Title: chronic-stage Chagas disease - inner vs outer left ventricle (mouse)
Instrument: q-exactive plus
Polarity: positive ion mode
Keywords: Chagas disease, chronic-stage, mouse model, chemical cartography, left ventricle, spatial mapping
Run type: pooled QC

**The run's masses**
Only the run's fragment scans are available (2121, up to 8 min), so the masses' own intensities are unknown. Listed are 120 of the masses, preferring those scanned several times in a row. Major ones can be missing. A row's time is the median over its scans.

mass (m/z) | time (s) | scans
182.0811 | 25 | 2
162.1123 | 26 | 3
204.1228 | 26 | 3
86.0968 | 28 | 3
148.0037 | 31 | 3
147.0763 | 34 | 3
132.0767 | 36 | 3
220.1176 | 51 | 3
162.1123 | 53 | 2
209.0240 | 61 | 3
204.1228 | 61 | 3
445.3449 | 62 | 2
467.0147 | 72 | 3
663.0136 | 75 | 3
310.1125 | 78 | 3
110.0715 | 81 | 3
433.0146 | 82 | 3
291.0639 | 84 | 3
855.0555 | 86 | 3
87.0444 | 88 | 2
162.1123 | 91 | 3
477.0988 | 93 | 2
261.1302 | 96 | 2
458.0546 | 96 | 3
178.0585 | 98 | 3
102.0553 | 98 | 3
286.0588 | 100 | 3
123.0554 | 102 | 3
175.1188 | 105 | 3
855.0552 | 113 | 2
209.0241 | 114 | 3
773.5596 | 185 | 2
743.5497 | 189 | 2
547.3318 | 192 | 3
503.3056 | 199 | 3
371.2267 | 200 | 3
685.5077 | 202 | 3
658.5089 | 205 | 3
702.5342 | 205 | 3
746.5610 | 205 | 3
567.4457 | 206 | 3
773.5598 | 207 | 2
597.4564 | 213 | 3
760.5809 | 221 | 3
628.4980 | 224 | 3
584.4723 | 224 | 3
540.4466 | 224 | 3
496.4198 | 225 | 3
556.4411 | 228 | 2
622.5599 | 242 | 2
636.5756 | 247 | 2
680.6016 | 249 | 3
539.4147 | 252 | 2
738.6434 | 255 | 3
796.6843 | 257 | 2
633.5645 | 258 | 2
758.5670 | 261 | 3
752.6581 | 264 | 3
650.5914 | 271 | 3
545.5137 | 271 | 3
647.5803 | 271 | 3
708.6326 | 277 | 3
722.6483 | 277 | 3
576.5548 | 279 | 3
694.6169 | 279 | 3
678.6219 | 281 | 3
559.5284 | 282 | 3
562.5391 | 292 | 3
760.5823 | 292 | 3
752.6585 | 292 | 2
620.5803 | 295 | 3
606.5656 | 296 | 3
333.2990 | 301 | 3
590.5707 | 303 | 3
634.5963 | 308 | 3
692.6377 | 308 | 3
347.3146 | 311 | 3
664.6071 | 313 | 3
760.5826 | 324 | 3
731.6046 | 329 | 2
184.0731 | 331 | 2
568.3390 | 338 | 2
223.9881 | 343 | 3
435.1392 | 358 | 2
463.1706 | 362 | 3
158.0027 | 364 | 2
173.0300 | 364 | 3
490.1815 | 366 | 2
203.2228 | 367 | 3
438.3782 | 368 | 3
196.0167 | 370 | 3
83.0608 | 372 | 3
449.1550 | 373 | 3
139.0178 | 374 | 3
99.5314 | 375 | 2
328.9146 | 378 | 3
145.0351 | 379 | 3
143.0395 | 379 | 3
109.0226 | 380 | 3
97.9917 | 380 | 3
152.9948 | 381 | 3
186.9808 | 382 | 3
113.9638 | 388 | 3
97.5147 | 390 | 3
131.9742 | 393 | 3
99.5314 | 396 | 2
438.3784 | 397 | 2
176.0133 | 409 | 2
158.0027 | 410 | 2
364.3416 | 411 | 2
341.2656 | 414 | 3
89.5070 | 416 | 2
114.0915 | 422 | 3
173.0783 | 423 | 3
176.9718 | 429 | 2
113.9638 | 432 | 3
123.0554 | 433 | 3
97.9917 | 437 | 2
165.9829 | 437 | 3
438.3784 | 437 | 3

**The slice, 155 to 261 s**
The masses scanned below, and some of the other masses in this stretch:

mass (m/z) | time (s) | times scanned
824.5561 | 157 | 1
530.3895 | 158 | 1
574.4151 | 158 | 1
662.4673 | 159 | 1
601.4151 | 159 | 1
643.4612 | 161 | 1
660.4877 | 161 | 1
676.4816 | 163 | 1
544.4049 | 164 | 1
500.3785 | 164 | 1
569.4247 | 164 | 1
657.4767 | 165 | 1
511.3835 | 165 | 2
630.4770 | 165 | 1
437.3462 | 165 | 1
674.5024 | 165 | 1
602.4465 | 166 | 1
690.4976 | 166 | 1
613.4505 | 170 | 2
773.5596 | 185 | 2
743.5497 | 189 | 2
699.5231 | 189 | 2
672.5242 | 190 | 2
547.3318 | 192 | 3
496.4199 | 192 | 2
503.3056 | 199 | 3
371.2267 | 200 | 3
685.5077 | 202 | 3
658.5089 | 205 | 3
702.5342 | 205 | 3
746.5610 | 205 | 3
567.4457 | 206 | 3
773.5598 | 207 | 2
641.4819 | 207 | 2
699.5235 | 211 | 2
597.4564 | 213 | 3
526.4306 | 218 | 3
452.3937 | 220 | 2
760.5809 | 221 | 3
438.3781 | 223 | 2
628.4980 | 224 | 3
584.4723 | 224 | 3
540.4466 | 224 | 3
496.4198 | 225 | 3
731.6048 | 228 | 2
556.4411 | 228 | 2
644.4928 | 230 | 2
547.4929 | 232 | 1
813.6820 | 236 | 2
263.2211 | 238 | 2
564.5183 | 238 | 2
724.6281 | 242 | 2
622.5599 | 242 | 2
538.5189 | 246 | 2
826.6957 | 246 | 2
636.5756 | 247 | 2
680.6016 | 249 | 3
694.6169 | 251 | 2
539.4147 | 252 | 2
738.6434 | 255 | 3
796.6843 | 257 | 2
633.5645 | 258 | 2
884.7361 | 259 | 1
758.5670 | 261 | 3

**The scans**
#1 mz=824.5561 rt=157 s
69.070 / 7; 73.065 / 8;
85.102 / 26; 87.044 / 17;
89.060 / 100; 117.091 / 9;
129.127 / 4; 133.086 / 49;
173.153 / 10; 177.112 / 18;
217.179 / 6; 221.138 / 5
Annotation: Low-mass fragments fit 89.060 C4H9O2+, 87.044 C4H7O2+, 85.102 C6H13+, 73.065 C4H9O+, 69.070 C5H9+. Possible markers: 89.060 (polyethylene glycol unit).

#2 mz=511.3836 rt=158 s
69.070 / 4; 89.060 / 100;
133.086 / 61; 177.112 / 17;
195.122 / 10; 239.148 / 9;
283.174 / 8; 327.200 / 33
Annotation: Tentative composition C26H55O9+. Confidence 0.60.
Annotated peaks: 69.070 C5H9+; 89.060 C4H9O2+; 195.122 C8H19O5+; 239.148 C10H23O6+; 283.174 C12H27O7+; 327.200 C14H31O8+ (loss of C12H24O)
Candidates for C26H54O9 [M+H]+, with the chance of each: OCCCCCCCCCCCCOCCOCCOCCOCCOCCOCCOCCO (in silico) 0.14; none of these 0.86

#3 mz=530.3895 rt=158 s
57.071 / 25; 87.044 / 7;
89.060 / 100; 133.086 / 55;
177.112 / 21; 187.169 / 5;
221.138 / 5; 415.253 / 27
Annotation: [M+NH4]+ of C25H52O10; best candidate, uncertain: CCCCCCCOCCOCCOCCOCCOCCOCCOCCOCCOCCO. Confidence 0.64. Likely class: Organooxygen compounds.
Annotated peaks: 57.071 C4H9+; 87.044 C4H7O2+; 89.060 C4H9O2+; 187.169 C11H23O2+; 221.138 C10H21O5+; 415.253 C18H39O10+ (loss of C7H17N)
Candidates for C25H52O10 [M+NH4]+, with the chance of each: CCCCCCCOCCOCCOCCOCCOCCOCCOCCOCCOCCO 0.64; none of these 0.36

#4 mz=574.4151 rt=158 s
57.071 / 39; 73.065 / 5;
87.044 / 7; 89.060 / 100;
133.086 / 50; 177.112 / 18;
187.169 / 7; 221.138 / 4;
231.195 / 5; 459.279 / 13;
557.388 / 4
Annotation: [M+NH4]+ of C27H56O11; best candidate, uncertain: CCCCCCCOCCOCCOCCOCCOCCOCCOCCOCCOCCOCCO. Confidence 0.64. Likely class: Organooxygen compounds.
Annotated peaks: 57.071 C4H9+; 73.065 C4H9O+; 87.044 C4H7O2+; 89.060 C4H9O2+; 187.169 C11H23O2+; 221.138 C10H21O5+; 231.195 C13H27O3+; 459.279 C20H43O11+ (loss of C7H17N); 557.388 C27H57O11+ (loss of NH3)
Candidates for C27H56O11 [M+NH4]+, with the chance of each: CCCCCCCOCCOCCOCCOCCOCCOCCOCCOCCOCCOCCO 0.64; none of these 0.36

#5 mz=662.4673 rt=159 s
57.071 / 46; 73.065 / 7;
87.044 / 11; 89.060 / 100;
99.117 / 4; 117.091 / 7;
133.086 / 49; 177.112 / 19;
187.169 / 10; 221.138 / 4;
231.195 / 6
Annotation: Ion C31H68NO13+, likely [M+NH4]+ of C31H64O13; structure open. Confidence 0.71.
Annotated peaks: 57.071 C4H9+; 73.065 C4H9O+; 87.044 C4H7O2+; 89.060 C4H9O2+; 99.117 C7H15+; 117.091 C6H13O2+; 187.169 C11H23O2+; 221.138 C10H21O5+; 231.195 C13H27O3+
Candidates for C31H64O13 [M+NH4]+, with the chance of each: CCCCCCCOCCOCCOCCOCCOCCOCCOCCOCCOCCOCCOCCOCCO 0.19; CC(CO)OCC(C)OCC(C)OCC(C)OCC(C)OCC(C)OCC(C)OCCOCCOCCOCCOCCO (in silico) 0.07; none of these 0.74

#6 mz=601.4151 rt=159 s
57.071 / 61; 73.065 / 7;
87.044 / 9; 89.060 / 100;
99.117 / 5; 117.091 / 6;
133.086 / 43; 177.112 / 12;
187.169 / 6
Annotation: [M+H]+ of C29H60O12; best candidate, uncertain: CCCCCCCOCCOCCOCCOCCOCCOCCOCCOCCOCCOCCOCCO. Confidence 0.54. Likely class: Organooxygen compounds.
Annotated peaks: 57.071 C4H9+; 73.065 C4H9O+; 87.044 C4H7O2+; 89.060 C4H9O2+; 99.117 C7H15+; 117.091 C6H13O2+; 187.169 C11H23O2+
Candidates for C29H60O12 [M+H]+, with the chance of each: CCCCCCCOCCOCCOCCOCCOCCOCCOCCOCCOCCOCCOCCO 0.54; none of these 0.46

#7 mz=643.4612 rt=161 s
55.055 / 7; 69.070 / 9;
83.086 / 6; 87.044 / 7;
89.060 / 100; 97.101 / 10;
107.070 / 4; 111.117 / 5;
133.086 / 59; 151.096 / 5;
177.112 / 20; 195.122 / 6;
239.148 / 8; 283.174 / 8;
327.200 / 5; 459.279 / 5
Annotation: Tentatively CCCCCCCCOCCCCOCCOCCOCCOCCOCCOCCOCCOCCOCCOCCO or a related isomer (C32H66O12, [M+H]+). Confidence 0.50.
Annotated peaks: 55.055 C4H7+; 69.070 C5H9+; 83.086 C6H11+; 87.044 C4H7O2+; 89.060 C4H9O2+; 97.101 C7H13+; 107.070 C4H11O3+; 111.117 C8H15+; 151.096 C6H15O4+; 195.122 C8H19O5+; 239.148 C10H23O6+; 283.174 C12H27O7+; 327.200 C14H31O8+; 459.279 C20H43O11+ (loss of C12H24O)

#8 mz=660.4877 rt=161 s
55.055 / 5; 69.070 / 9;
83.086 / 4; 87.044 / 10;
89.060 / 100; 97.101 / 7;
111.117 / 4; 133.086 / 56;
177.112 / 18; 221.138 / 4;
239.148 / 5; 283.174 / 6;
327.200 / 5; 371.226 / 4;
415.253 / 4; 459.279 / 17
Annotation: Elutes with scan 7, and the two masses fit one molecule, C32H66O12, as [M+H]+ there and [M+NH4]+ here. From this scan alone: Tentatively CCCCCCCCCCOCCOCCOCCOCCOCCOCCOCCOCCOCCOCCOCCO or a related isomer (C32H66O12, [M+NH4]+). Confidence 0.57. Likely class: Organooxygen compounds.
Annotated peaks: 55.055 C4H7+; 69.070 C5H9+; 83.086 C6H11+; 87.044 C4H7O2+; 89.060 C4H9O2+; 97.101 C7H13+; 111.117 C8H15+; 221.138 C10H21O5+; 239.148 C10H23O6+; 283.174 C12H27O7+; 327.200 C14H31O8+; 371.226 C16H35O9+; 415.253 C18H39O10+; 459.279 C20H43O11+

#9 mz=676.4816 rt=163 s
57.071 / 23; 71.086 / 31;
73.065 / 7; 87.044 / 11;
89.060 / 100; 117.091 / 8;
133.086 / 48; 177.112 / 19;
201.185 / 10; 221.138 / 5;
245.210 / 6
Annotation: [M+NH4]+ of C32H66O13; best candidate, uncertain: CCCCCCCCOCCOCCOCCOCCOCCOCCOCCOCCOCCOCCOCCOCCO. Confidence 0.64. Likely class: Organooxygen compounds.
Annotated peaks: 57.071 C4H9+; 71.086 C5H11+; 73.065 C4H9O+; 87.044 C4H7O2+; 89.060 C4H9O2+; 117.091 C6H13O2+; 201.185 C12H25O2+; 221.138 C10H21O5+; 245.210 C14H29O3+
Candidates for C32H66O13 [M+NH4]+, with the chance of each: CCCCCCCCOCCOCCOCCOCCOCCOCCOCCOCCOCCOCCOCCOCCO 0.64; none of these 0.36

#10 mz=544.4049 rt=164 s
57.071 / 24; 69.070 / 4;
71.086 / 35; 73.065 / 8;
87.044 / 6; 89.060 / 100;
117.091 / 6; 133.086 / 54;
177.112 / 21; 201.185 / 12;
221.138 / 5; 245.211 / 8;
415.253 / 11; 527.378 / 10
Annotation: [M+NH4]+ of C26H54O10; best candidate, uncertain: CCCCCCCCOCCOCCOCCOCCOCCOCCOCCOCCOCCO. Confidence 0.57. Likely class: Organooxygen compounds.
Annotated peaks: 57.071 C4H9+; 69.070 C5H9+; 71.086 C5H11+; 73.065 C4H9O+; 87.044 C4H7O2+; 89.060 C4H9O2+; 117.091 C6H13O2+; 201.185 C12H25O2+; 221.138 C10H21O5+; 245.211 C14H29O3+; 415.253 C18H39O10+ (loss of C8H19N); 527.378 C26H55O10+ (loss of NH3)
Candidates for C26H54O10 [M+NH4]+, with the chance of each: CCCCCCCCOCCOCCOCCOCCOCCOCCOCCOCCOCCO 0.57; CCCCC(CC)COCCOCCOCCOCCOCCOCCOCCOCCOCCO 0.07; none of these 0.36

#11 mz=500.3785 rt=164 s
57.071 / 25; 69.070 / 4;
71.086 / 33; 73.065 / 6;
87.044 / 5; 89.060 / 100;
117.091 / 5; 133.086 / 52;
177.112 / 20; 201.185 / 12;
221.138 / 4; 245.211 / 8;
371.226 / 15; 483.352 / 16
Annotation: [M+NH4]+ of C24H50O9; best candidate, uncertain: CCCCCCCCOCCOCCOCCOCCOCCOCCOCCOCCO. Confidence 0.65. Likely class: Organooxygen compounds.
Annotated peaks: 57.071 C4H9+; 69.070 C5H9+; 71.086 C5H11+; 73.065 C4H9O+; 87.044 C4H7O2+; 89.060 C4H9O2+; 117.091 C6H13O2+; 201.185 C12H25O2+; 221.138 C10H21O5+; 245.211 C14H29O3+; 371.226 C16H35O9+ (loss of C8H19N); 483.352 C24H51O9+ (loss of NH3)
Candidates for C24H50O9 [M+NH4]+, with the chance of each: CCCCCCCCOCCOCCOCCOCCOCCOCCOCCOCCO 0.65; none of these 0.35

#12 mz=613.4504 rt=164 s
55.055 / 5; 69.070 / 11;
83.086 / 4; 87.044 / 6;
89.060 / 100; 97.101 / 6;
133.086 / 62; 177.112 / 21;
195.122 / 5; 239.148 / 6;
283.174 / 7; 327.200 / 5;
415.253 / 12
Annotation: Ion C31H65O11+, likely [M+H]+ of C31H64O11; structure open. Confidence 0.85.
Annotated peaks: 55.055 C4H7+; 69.070 C5H9+; 83.086 C6H11+; 87.044 C4H7O2+; 89.060 C4H9O2+; 97.101 C7H13+; 195.122 C8H19O5+; 239.148 C10H23O6+; 283.174 C12H27O7+; 327.200 C14H31O8+; 415.253 C18H39O10+ (loss of C13H26O)

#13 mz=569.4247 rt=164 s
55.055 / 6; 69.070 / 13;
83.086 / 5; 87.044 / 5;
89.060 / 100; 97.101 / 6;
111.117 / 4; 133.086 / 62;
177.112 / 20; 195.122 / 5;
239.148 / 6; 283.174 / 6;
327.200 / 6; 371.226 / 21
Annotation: Ion C29H61O10+, likely [M+H]+ of C29H60O10; structure open. Confidence 0.78.
Annotated peaks: 55.055 C4H7+; 69.070 C5H9+; 83.086 C6H11+; 87.044 C4H7O2+; 89.060 C4H9O2+; 97.101 C7H13+; 111.117 C8H15+; 195.122 C8H19O5+; 239.148 C10H23O6+; 283.174 C12H27O7+; 327.200 C14H31O8+; 371.226 C16H35O9+ (loss of C13H26O)

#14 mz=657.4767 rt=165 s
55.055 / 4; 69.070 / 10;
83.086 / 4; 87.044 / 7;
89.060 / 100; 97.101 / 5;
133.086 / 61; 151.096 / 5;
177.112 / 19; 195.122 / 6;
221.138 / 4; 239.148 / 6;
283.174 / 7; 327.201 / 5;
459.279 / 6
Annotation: Tentative composition C33H69O12+. Confidence 0.53.
Annotated peaks: 55.055 C4H7+; 69.070 C5H9+; 83.086 C6H11+; 87.044 C4H7O2+; 89.060 C4H9O2+; 97.101 C7H13+; 151.096 C6H15O4+; 195.122 C8H19O5+; 221.138 C10H21O5+; 239.148 C10H23O6+; 283.174 C12H27O7+; 327.201 C14H31O8+; 459.279 C20H43O11+ (loss of C13H26O)

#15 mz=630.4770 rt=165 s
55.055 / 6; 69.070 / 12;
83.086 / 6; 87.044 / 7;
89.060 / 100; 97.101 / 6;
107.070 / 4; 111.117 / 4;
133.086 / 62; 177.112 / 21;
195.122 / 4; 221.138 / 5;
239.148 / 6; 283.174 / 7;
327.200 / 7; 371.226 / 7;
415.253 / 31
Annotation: Appears at about the same time as scan 12, and together they fit one molecule, C31H64O11, as [M+H]+ there and [M+NH4]+ here. So this ion is probably C31H68NO11+.
Annotated peaks: 55.055 C4H7+; 69.070 C5H9+; 83.086 C6H11+; 87.044 C4H7O2+; 89.060 C4H9O2+; 97.101 C7H13+; 107.070 C4H11O3+; 111.117 C8H15+; 195.122 C8H19O5+; 221.138 C10H21O5+; 239.148 C10H23O6+; 283.174 C12H27O7+; 327.200 C14H31O8+; 371.226 C16H35O9+; 415.253 C18H39O10+
Candidates for C31H64O11 [M+NH4]+, with the chance of each: CCCCCCCCCCCOCCOCCOCCOCCOCCOCCOCCOCCOCCOCCO 0.35; CCCCCC(CCCCC)OCCOCCOCCOCCOCCOCCOCCOCCOCCOCCO 0.07; none of these 0.58

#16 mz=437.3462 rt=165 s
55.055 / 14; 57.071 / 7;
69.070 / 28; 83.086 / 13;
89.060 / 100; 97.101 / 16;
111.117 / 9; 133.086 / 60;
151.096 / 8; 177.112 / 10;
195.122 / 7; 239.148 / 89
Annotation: Ion C23H49O7+, likely [M+H]+ of C23H48O7; structure open. Confidence 0.98.
Annotated peaks: 55.055 C4H7+; 57.071 C4H9+; 69.070 C5H9+; 83.086 C6H11+; 89.060 C4H9O2+; 97.101 C7H13+; 111.117 C8H15+; 151.096 C6H15O4+; 195.122 C8H19O5+; 239.148 C10H23O6+ (loss of C13H26O)
Candidates for C23H48O7 [M+H]+, with the chance of each: OCCCCCCCCCCCCCOCCOCCOCCOCCOCCO (in silico) 0.07; CCCCCCCCCCCC(O)COCCOCCOCCOCCOCCO (in silico) 0.05; CCCCCCCCCCCOCCOCCOCCOCCOCCOCCO 0.04; none of these 0.84

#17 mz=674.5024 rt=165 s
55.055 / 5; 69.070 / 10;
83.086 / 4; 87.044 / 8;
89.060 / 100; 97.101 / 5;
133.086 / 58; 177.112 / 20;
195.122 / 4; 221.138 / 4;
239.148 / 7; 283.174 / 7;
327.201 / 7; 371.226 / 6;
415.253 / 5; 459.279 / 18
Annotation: Tentative composition C33H72NO12+. Confidence 0.62.
Annotated peaks: 55.055 C4H7+; 69.070 C5H9+; 83.086 C6H11+; 87.044 C4H7O2+; 89.060 C4H9O2+; 97.101 C7H13+; 195.122 C8H19O5+; 221.138 C10H21O5+; 239.148 C10H23O6+; 283.174 C12H27O7+; 327.201 C14H31O8+; 371.226 C16H35O9+; 415.253 C18H39O10+; 459.279 C20H43O11+
Candidates for C33H68O12 [M+NH4]+, with the chance of each: CCCCCCCCCCCOCCOCCOCCOCCOCCOCCOCCOCCOCCOCCOCCO 0.24; none of these 0.76

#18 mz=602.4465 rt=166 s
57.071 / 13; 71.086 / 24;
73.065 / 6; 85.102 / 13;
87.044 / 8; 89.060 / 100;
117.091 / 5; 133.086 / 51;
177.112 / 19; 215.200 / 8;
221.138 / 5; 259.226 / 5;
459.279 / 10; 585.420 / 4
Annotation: [M+NH4]+ of C29H60O11; best candidate, uncertain: CCCCCCCCCOCCOCCOCCOCCOCCOCCOCCOCCOCCOCCO. Confidence 0.60. Likely class: Organooxygen compounds.
Annotated peaks: 57.071 C4H9+; 71.086 C5H11+; 73.065 C4H9O+; 85.102 C6H13+; 87.044 C4H7O2+; 89.060 C4H9O2+; 117.091 C6H13O2+; 215.200 C13H27O2+; 221.138 C10H21O5+; 259.226 C15H31O3+; 459.279 C20H43O11+ (loss of C9H21N); 585.420 C29H61O11+ (loss of NH3)
Candidates for C29H60O11 [M+NH4]+, with the chance of each: CCCCCCCCCOCCOCCOCCOCCOCCOCCOCCOCCOCCOCCO 0.60; none of these 0.40

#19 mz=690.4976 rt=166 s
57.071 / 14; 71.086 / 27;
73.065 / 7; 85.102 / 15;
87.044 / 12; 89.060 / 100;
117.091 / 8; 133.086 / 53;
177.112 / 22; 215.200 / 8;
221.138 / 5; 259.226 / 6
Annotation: [M+NH4]+ of C33H68O13; best candidate, uncertain: CCCCCCCCCOCCOCCOCCOCCOCCOCCOCCOCCOCCOCCOCCOCCO. Confidence 0.53. Likely class: Organooxygen compounds.
Annotated peaks: 57.071 C4H9+; 71.086 C5H11+; 73.065 C4H9O+; 85.102 C6H13+; 87.044 C4H7O2+; 89.060 C4H9O2+; 117.091 C6H13O2+; 215.200 C13H27O2+; 221.138 C10H21O5+; 259.226 C15H31O3+
Candidates for C33H68O13 [M+NH4]+, with the chance of each: CCCCCCCCCOCCOCCOCCOCCOCCOCCOCCOCCOCCOCCOCCOCCO 0.53; none of these 0.47

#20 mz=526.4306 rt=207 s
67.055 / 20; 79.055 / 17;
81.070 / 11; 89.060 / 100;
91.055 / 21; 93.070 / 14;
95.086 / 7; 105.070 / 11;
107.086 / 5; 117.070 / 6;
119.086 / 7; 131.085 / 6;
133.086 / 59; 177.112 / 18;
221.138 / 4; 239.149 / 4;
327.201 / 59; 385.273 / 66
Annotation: Ion C27H60NO8+, likely [M+NH4]+ of C27H56O8; structure open. Confidence 0.90. Likely class: Organooxygen compounds.
Annotated peaks: 67.055 C5H7+; 79.055 C6H7+; 81.070 C6H9+; 91.055 C7H7+; 93.070 C7H9+; 95.086 C7H11+; 105.070 C8H9+; 107.086 C8H11+; 117.070 C9H9+; 119.086 C9H11+; 131.085 C10H11+; 239.149 C10H23O6+; 327.201 C14H31O8+ (loss of C13H29N)
Candidates for C27H56O8 [M+NH4]+, with the chance of each: CCCCCCCCCCCCCOCCOCCOCCOCCOCCOCCOCCO 0.19; CCCCCCCCCCCC(C)OCCOCCOCCOCCOCCOCCOCCO (in silico) 0.10; none of these 0.71

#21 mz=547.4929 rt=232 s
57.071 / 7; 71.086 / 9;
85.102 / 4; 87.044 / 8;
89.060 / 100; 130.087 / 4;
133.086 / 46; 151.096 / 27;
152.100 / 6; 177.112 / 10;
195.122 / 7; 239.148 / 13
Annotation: Tentative composition C32H67O6+. Confidence 0.71.
Annotated peaks: 57.071 C4H9+; 71.086 C5H11+; 85.102 C6H13+; 87.044 C4H7O2+; 151.096 C6H15O4+; 195.122 C8H19O5+; 239.148 C10H23O6+

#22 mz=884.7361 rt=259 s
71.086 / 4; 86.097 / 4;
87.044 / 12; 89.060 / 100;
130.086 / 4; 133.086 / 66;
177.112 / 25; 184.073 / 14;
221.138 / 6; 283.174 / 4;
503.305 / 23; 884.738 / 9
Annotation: Low-mass fragments fit 89.060 C4H9O2+, 87.044 C4H7O2+. Possible markers: 89.060 (polyethylene glycol unit).

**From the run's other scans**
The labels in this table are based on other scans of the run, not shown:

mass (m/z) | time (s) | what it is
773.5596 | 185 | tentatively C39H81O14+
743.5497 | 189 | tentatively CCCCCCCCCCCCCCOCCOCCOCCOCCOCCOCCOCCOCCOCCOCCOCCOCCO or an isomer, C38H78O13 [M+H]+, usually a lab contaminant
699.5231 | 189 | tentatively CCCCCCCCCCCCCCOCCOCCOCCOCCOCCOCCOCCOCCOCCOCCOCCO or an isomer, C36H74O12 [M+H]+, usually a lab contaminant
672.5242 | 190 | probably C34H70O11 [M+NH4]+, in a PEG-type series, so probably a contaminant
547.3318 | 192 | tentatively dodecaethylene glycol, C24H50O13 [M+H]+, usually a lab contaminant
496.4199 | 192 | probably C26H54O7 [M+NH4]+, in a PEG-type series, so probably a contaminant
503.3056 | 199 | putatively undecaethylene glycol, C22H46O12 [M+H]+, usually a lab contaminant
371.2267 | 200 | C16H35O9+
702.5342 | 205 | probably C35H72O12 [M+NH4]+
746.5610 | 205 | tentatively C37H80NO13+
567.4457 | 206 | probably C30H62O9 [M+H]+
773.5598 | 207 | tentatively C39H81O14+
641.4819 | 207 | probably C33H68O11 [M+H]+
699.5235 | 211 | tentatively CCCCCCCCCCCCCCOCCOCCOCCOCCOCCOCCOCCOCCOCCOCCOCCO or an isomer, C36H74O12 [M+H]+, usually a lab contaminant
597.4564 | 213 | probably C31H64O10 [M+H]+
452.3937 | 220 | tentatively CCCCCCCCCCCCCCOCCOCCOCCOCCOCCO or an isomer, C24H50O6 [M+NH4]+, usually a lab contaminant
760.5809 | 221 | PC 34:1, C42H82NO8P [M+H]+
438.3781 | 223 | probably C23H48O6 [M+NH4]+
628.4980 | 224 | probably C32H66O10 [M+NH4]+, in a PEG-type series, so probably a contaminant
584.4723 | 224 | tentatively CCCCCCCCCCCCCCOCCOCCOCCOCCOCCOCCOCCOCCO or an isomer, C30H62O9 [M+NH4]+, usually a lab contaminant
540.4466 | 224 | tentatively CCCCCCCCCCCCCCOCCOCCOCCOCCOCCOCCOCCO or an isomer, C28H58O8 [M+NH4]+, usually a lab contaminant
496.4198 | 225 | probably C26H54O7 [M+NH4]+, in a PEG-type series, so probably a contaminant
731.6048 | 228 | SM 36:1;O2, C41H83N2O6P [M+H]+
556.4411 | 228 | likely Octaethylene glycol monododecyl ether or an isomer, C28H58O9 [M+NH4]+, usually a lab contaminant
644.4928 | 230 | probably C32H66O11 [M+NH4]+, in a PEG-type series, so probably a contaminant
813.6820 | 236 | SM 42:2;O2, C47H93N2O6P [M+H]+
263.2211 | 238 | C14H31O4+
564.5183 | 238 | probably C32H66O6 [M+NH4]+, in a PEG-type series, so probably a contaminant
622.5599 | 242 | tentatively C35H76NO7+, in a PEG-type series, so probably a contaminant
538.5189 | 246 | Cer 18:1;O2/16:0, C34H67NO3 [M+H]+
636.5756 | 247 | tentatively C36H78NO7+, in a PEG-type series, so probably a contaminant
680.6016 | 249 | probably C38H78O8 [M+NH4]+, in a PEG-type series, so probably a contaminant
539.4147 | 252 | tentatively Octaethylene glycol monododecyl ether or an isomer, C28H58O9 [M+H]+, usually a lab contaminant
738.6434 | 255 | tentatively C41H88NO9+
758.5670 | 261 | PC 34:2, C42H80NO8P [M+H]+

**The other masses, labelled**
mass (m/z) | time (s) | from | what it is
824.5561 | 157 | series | probably a PEG-type polymer or detergent, in a series with steps of C2H4O
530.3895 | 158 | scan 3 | tentatively CCCCCCCOCCOCCOCCOCCOCCOCCOCCOCCOCCO, C25H52O10 [M+NH4]+, usually a lab contaminant
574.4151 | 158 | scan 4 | tentatively CCCCCCCOCCOCCOCCOCCOCCOCCOCCOCCOCCOCCO, C27H56O11 [M+NH4]+, usually a lab contaminant
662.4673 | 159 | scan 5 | probably C31H64O13 [M+NH4]+, in a PEG-type series, so probably a contaminant
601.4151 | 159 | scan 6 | tentatively CCCCCCCOCCOCCOCCOCCOCCOCCOCCOCCOCCOCCOCCO, C29H60O12 [M+H]+, usually a lab contaminant
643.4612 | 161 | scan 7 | tentatively CCCCCCCCOCCCCOCCOCCOCCOCCOCCOCCOCCOCCOCCOCCO or an isomer, C32H66O12 [M+H]+, usually a lab contaminant
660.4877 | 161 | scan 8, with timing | tentatively CCCCCCCCCCOCCOCCOCCOCCOCCOCCOCCOCCOCCOCCOCCO or an isomer, C32H66O12 [M+NH4]+, usually a lab contaminant, though it may just be [M+NH4]+ of the molecule that gives 643.4612 (tentatively CCCCCCCCOCCCCOCCOCCOCCOCCOCCOCCOCCOCCOCCOCCO or an isomer), usually a lab contaminant
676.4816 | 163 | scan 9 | tentatively CCCCCCCCOCCOCCOCCOCCOCCOCCOCCOCCOCCOCCOCCOCCO, C32H66O13 [M+NH4]+, usually a lab contaminant
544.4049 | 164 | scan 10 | tentatively CCCCCCCCOCCOCCOCCOCCOCCOCCOCCOCCOCCO, C26H54O10 [M+NH4]+, usually a lab contaminant
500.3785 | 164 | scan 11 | tentatively CCCCCCCCOCCOCCOCCOCCOCCOCCOCCOCCO, C24H50O9 [M+NH4]+, usually a lab contaminant
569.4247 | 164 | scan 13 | probably C29H60O10 [M+H]+, in a PEG-type series, so probably a contaminant
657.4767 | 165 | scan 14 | tentatively C33H69O12+, in a PEG-type series, so probably a contaminant
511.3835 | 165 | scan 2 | tentatively C26H55O9+, in a PEG-type series, so probably a contaminant
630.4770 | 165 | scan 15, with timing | probably [M+NH4]+ of the molecule that gives 613.4505 (C31H64O11), in a PEG-type series, so probably a contaminant
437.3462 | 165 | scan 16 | probably C23H48O7 [M+H]+, in a PEG-type series, so probably a contaminant
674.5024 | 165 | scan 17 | tentatively C33H72NO12+
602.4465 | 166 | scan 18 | tentatively CCCCCCCCCOCCOCCOCCOCCOCCOCCOCCOCCOCCOCCO, C29H60O11 [M+NH4]+, usually a lab contaminant
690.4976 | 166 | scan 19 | tentatively CCCCCCCCCOCCOCCOCCOCCOCCOCCOCCOCCOCCOCCOCCOCCO, C33H68O13 [M+NH4]+, usually a lab contaminant
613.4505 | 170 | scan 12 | probably C31H64O11 [M+H]+, in a PEG-type series, so probably a contaminant
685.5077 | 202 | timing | probably [M+H]+ of the molecule that gives 702.5342 (C35H72O12)
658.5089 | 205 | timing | probably [M+NH4]+ of the molecule that gives 641.4819 (C33H68O11)
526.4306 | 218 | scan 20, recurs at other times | probably C27H56O8 [M+NH4]+ (perhaps background, or a peak's tail)
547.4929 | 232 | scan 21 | tentatively C32H67O6+
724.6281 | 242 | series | probably a PEG-type polymer or detergent, in a series with steps of C2H4O
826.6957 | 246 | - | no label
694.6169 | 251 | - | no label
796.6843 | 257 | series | probably a PEG-type polymer or detergent, in a series with steps of C2H4O
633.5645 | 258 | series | probably a PEG-type polymer or detergent, in a series with steps of C2H4O
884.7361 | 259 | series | probably a PEG-type polymer or detergent, in a series with steps of C2H4O

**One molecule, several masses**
- At 170 s, 2 masses probably come from one molecule, C31H64O11, in a PEG-type series, so probably a contaminant: 613.4505 [M+H]+ and 630.4770 [M+NH4]+.
- At 205 s, 2 masses probably come from one molecule, C35H72O12: 702.5342 [M+NH4]+ and 685.5077 [M+H]+.
- At 207 s, 2 masses probably come from one molecule, C33H68O11: 641.4819 [M+H]+ and 658.5089 [M+NH4]+.